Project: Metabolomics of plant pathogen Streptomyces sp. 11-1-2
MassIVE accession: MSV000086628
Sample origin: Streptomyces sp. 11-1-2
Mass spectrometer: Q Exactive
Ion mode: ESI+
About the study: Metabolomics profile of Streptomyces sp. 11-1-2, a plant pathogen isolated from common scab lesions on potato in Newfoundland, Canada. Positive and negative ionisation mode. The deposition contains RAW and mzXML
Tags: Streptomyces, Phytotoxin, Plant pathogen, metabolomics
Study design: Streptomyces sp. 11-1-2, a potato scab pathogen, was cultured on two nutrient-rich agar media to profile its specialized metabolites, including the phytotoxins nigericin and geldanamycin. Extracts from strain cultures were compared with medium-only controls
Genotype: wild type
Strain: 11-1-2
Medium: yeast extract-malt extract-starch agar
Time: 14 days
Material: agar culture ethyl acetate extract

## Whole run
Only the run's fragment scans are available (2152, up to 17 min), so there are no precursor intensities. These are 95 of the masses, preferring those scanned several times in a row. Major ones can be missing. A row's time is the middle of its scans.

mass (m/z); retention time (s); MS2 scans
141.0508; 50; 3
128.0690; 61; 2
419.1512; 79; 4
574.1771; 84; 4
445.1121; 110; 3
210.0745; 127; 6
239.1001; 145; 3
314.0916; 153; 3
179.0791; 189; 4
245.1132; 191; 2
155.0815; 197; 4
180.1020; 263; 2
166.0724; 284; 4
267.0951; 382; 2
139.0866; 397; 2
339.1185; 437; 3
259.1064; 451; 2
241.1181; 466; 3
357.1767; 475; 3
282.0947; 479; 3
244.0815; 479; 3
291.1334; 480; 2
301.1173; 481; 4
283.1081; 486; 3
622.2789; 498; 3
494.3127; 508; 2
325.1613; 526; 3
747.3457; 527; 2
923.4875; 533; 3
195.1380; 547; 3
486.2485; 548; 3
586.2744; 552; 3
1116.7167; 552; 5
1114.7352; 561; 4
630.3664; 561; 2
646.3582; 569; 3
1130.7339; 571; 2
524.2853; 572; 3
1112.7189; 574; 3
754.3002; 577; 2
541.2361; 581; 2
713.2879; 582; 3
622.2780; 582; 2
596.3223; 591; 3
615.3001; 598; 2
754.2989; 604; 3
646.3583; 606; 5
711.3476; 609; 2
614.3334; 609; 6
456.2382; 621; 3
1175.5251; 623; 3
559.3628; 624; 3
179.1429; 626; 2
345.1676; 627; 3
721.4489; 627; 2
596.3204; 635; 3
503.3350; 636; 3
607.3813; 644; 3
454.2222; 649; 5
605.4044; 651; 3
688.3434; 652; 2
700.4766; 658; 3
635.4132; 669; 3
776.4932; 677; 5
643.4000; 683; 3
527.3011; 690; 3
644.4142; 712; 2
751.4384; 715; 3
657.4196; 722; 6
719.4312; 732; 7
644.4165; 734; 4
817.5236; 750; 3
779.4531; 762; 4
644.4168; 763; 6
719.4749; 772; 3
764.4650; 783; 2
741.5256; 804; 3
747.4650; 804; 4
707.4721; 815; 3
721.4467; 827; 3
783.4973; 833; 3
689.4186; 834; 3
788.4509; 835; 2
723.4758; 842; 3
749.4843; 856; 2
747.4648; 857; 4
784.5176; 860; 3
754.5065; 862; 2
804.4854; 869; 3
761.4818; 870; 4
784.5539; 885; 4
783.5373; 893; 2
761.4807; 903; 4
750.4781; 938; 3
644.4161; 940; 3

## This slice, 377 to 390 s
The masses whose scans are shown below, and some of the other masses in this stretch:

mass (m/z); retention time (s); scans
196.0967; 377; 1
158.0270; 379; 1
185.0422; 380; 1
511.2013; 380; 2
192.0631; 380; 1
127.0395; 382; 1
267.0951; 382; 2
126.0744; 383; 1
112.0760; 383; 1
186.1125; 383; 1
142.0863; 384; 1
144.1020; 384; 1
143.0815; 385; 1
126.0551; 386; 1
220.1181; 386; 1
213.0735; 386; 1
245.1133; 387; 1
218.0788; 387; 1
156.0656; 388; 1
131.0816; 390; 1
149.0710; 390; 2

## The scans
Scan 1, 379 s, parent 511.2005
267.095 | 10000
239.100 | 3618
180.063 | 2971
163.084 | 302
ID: Tentative composition C20H32N4NaO10+. Confidence 0.56.
Peak formulas, by exact mass: 267.095 C10H16N2NaO5+; 239.100 C9H16N2NaO4+; 180.063 C7H11NNaO3+

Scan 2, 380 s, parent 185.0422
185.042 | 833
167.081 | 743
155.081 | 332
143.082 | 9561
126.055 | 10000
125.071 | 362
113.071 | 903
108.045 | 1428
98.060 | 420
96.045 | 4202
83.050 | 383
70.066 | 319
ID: Tentative composition C6H10NaO5+. This spectrum alone may not be enough to confirm it. Some main peaks are unassigned, so the spectrum may be mixed.

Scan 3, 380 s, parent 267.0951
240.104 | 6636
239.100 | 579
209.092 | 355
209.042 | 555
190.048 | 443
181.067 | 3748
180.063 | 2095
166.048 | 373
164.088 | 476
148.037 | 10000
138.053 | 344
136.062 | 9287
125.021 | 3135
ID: Ion C10H16N2NaO5+, likely [M+Na]+ of C10H16N2O5; structure open. Confidence 0.90. Likely class: Carboxylic acids and derivatives. This ion alone may not settle the call.
Peak formulas, by exact mass: 239.100 C9H16N2NaO4+ loss of CO; 209.042 C8H10NaO5+ loss of C2H6N2; 190.048 C8H9NNaO3+ loss of C2H7NO2; 180.063 C7H11NNaO3+ loss of C3H5NO2; 148.037 C6H7NNaO2+; 125.021 C4H6NaO3+

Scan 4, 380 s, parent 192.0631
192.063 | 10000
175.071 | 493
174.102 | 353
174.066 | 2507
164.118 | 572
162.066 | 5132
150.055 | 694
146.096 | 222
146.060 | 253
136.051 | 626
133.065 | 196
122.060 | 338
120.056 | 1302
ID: Ion formula C8H11NNaO3+; adduct and structure open. This ion alone may not settle the call.

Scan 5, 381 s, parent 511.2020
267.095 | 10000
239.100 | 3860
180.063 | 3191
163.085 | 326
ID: Elutes with scan 3, and together they fit one molecule, C10H16N2O5, as [M+Na]+ there and [2M+Na]+ here. The ion is then C20H32N4NaO10+.
Peak formulas, by exact mass: 267.095 C10H16N2NaO5+; 239.100 C9H16N2NaO4+; 180.063 C7H11NNaO3+

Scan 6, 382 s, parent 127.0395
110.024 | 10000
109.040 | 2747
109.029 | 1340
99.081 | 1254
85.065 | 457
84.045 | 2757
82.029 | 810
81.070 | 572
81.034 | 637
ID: Ion formula C6H7O3+; adduct and structure open.

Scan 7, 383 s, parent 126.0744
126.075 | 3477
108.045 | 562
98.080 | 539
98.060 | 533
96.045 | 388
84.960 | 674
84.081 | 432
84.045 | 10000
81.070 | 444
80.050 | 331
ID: No formula scored well. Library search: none.

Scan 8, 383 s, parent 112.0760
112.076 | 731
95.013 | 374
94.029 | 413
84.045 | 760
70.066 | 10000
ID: Ion formula C6H10NO+; adduct and structure open. Confidence 0.98.
Peak formulas, by exact mass: 112.076 precursor; 84.045 C4H6NO+ loss of C2H4; 70.066 C4H8N+ loss of C2H2O

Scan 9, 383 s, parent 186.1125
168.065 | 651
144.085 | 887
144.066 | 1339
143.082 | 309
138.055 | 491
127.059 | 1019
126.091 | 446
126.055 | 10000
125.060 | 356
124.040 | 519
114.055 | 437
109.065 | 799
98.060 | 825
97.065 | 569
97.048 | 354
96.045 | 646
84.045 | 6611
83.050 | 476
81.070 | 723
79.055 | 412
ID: Ion formula C9H16NO3+; adduct and structure open. Confidence 0.96.
Peak formulas, by exact mass: 144.066 C6H10NO3+ loss of C3H6; 138.055 C7H8NO2+; 126.091 C7H12NO+ loss of C2H4O2; 126.055 C6H8NO2+ loss of C3H8O; 124.040 C6H6NO2+; 114.055 C5H8NO2+ loss of C4H8O; 109.065 C7H9O+ loss of C2H7NO2; 98.060 C5H8NO+ loss of C4H8O2; 97.065 C6H9O+ loss of C3H7NO2; 96.045 C5H6NO+ loss of C4H10O2; 84.045 C4H6NO+; 83.050 C5H7O+; 81.070 C6H9+; 79.055 C6H7+

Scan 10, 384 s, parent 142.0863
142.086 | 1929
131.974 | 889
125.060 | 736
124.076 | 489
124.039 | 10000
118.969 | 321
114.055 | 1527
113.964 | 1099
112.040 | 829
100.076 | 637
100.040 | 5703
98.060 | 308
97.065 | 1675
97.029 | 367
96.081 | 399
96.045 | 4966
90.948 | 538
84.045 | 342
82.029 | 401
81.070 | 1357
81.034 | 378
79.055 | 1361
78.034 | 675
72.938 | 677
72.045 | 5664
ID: Ion formula C7H12NO2+; adduct and structure open. Confidence 0.99.
Peak formulas, by exact mass: 142.086 precursor; 125.060 C7H9O2+ loss of NH3; 124.076 C7H10NO+ loss of H2O; 114.055 C5H8NO2+ loss of C2H4; 112.040 C5H6NO2+ loss of C2H6; 100.076 C5H10NO+ loss of C2H2O; 100.040 C4H6NO2+ loss of C3H6; 97.065 C6H9O+ loss of CH3NO; 96.045 C5H6NO+ loss of C2H6O; 82.029 C4H4NO+ loss of C3H8O; 81.070 C6H9+ loss of CH3NO2; 79.055 C6H7+ loss of CH5NO2; 78.034 C5H4N+; 72.045 C3H6NO+ loss of C4H6O

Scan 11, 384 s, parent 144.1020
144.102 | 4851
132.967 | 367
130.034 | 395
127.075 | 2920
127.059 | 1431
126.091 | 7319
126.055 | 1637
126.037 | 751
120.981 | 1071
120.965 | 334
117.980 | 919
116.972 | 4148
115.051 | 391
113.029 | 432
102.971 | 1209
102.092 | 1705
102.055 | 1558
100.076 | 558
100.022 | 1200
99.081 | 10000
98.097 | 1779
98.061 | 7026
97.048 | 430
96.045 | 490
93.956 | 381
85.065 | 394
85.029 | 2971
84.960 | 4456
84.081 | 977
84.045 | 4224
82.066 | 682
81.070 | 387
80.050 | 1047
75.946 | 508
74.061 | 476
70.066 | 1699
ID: Ion formula C7H14NO2+; adduct and structure open. Confidence 0.99.
Peak formulas, by exact mass: 144.102 precursor; 127.075 C7H11O2+ loss of NH3; 126.091 C7H12NO+ loss of H2O; 102.092 C5H12NO+ loss of C2H2O; 102.055 C4H8NO2+ loss of C3H6; 100.076 C5H10NO+ loss of C2H4O; 99.081 C6H11O+ loss of CH3NO; 98.097 C6H12N+ loss of CH2O2; 98.061 C5H8NO+ loss of C2H6O; 96.045 C5H6NO+; 85.029 C4H5O2+ loss of C3H9N; 84.081 C5H10N+ loss of C2H4O2; 84.045 C4H6NO+ loss of C3H8O; 82.066 C5H8N+ loss of C2H6O2; 80.050 C5H6N+; 74.061 C3H8NO+ loss of C4H6O; 70.066 C4H8N+ loss of C3H6O2

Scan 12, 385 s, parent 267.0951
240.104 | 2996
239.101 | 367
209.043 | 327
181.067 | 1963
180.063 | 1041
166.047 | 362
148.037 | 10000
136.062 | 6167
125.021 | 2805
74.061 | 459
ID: Ion C10H16N2NaO5+, likely [M+Na]+ of C10H16N2O5; structure open. Confidence 0.91. Likely class: Carboxylic acids and derivatives. This ion alone may not settle the call.
Peak formulas, by exact mass: 180.063 C7H11NNaO3+ loss of C3H5NO2; 148.037 C6H7NNaO2+; 125.021 C4H6NaO3+; 74.061 C3H8NO+

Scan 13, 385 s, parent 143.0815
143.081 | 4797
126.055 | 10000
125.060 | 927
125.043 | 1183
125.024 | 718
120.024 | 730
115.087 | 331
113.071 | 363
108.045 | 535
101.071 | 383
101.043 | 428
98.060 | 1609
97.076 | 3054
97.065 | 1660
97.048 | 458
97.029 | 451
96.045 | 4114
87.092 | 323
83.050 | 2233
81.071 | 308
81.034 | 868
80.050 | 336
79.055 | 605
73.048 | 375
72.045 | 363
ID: Ion formula C6H11N2O2+; adduct and structure open. Confidence 0.99.
Peak formulas, by exact mass: 143.081 precursor; 126.055 C6H8NO2+ loss of NH3; 108.045 C6H6NO+ loss of H2O + NH3; 98.060 C5H8NO+ loss of CH3NO; 97.076 C5H9N2+ loss of CH2O2; 97.029 C5H5O2+ loss of CH6N2; 96.045 C5H6NO+ loss of CH5NO; 83.050 C5H7O+ loss of CH4N2O; 81.034 C5H5O+ loss of CH6N2O

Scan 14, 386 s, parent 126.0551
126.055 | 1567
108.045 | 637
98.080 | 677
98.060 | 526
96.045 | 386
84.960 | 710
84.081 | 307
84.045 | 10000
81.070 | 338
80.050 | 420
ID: Ion C6H8NO2+, likely [M+H]+ of C6H7NO2; structure open. Confidence 0.90.
Possible structures for C6H7NO2 [M+H]+ (probability): 1-(3-hydroxy-1H-pyrrol-2-yl)ethanone, CC(=O)c1[nH]ccc1O (0.04); CC(=O)c1cc[nH]c1O (in silico) (0.04); 1-(5-hydroxy-1H-pyrrol-2-yl)ethanone, CC(=O)c1ccc(O)[nH]1 (0.04); not listed (0.88)
Peak formulas, by exact mass: 126.055 precursor; 108.045 C6H6NO+ loss of H2O; 98.060 C5H8NO+ loss of CO; 84.045 C4H6NO+ loss of C2H2O; 80.050 C5H6N+ loss of CH2O2

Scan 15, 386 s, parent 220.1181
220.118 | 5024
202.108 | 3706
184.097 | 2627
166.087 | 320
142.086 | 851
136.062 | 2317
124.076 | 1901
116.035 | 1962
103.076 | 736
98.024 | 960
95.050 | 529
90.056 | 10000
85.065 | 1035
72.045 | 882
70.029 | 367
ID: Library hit: pantothenic acid; C9H17NO5; [M+H]+; CC(C)(CO)C(O)C(=O)NCCC(=O)O. Belongs to Organic oxygen compounds / Organooxygen compounds.
Peak formulas, by exact mass: 220.118 precursor; 202.108 C9H16NO4+ loss of H2O; 184.097 C9H14NO3+ loss of 2 H2O; 166.087 C9H12NO2+ loss of 3 H2O; 142.086 C7H12NO2+ loss of C2H6O3; 124.076 C7H10NO+; 116.035 C4H6NO3+ (piece *C(=O)NCCC(=O)O); 103.076 C5H11O2+ (piece *C(O)C(C)(C)CO); 98.024 C4H4NO2+; 95.050 C6H7O+; 90.056 C3H8NO2+; 85.065 C5H9O+; 72.045 C3H6NO+; 70.029 C3H4NO+

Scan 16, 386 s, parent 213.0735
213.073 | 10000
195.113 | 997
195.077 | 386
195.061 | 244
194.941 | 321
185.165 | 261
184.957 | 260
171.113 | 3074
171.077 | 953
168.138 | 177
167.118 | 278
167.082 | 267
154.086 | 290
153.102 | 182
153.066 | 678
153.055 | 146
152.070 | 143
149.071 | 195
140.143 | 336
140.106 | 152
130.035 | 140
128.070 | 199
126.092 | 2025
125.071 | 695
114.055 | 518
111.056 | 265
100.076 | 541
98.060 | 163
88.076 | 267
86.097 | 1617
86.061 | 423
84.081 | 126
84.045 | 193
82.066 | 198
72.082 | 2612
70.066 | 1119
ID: Low-mass fragments fit 171.077 C7H11N2O3+, 167.082 C8H11N2O2+, 153.066 C7H9N2O2+, 149.071 C8H9N2O+, 111.056 C5H7N2O+, 84.045 C4H6NO+, 82.066 C5H8N+. No formula scored well. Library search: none.

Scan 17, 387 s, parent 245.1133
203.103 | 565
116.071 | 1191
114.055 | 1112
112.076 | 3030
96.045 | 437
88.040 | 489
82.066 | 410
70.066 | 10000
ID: Comes out with scan 3, and the two masses fit one molecule, C10H16N2O5, as [M+Na]+ there and [M+H]+ here. The ion is then C10H17N2O5+.
Possible structures for C10H16N2O5 [M+H]+ (probability): CC(=O)N1CCCC1C(=O)NC(CO)C(=O)O (in silico) (0.09); Prolylglutamic acid, O=C(O)CCC(NC(=O)C1CCCN1)C(=O)O (0.03); not listed (0.88)
Peak formulas, by exact mass: 203.103 C8H15N2O4+ loss of C2H2O; 116.071 C5H10NO2+; 114.055 C5H8NO2+; 112.076 C6H10NO+; 96.045 C5H6NO+; 88.040 C3H6NO2+; 82.066 C5H8N+; 70.066 C4H8N+

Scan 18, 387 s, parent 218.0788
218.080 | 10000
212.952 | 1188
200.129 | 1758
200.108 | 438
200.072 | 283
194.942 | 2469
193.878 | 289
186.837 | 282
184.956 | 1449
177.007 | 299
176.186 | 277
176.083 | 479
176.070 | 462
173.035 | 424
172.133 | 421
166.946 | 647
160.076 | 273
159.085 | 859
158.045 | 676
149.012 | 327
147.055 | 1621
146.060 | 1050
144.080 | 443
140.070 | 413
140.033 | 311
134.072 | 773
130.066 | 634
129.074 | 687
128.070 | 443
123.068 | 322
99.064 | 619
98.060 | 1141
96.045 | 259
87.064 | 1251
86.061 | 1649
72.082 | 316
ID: Low-mass fragments fit 173.035 C9H5N2O2+, 128.070 C6H10NO2+, 98.060 C5H8NO+, 96.045 C5H6NO+, 86.061 C4H8NO+. No formula scored well. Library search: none.

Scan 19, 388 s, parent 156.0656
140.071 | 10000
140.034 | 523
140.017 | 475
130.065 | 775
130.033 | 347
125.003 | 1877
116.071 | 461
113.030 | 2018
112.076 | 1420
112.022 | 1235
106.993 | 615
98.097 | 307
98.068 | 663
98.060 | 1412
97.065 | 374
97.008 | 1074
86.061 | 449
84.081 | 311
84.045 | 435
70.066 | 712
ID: Ion formula C7H10NO3+; adduct and structure open.

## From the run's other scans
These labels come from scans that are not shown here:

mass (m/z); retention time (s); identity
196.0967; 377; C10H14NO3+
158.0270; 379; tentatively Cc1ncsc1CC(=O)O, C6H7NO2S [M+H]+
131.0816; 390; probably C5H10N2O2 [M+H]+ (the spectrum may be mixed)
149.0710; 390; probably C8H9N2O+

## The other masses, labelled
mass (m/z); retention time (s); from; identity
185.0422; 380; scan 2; tentatively C6H10NaO5+ (the spectrum may be mixed)
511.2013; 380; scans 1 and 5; tentatively C20H32N4NaO10+
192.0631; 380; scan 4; probably C8H11NNaO3+
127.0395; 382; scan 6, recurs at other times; probably C6H7O3+ (perhaps background, or a peak's tail)
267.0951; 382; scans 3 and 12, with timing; probably [M+Na]+ of the molecule that gives 245.1133 (C10H16N2O5)
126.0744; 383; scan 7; not assigned
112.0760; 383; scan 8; C6H10NO+
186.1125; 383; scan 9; C9H16NO3+
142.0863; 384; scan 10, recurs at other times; C7H12NO2+ (perhaps background, or a peak's tail)
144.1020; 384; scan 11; C7H14NO2+
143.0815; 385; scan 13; C6H11N2O2+
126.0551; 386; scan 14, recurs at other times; probably C6H7NO2 [M+H]+ (perhaps background, or a peak's tail)
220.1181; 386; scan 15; putatively pantothenic acid, C9H17NO5 [M+H]+
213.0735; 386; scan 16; not assigned
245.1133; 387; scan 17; probably C10H16N2O5 [M+H]+
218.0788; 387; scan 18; not assigned
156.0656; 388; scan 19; probably C7H10NO3+

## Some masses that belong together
- At 387 s, 2 masses probably come from one molecule, C10H16N2O5: 245.1133 [M+H]+ and 267.0951 [M+Na]+.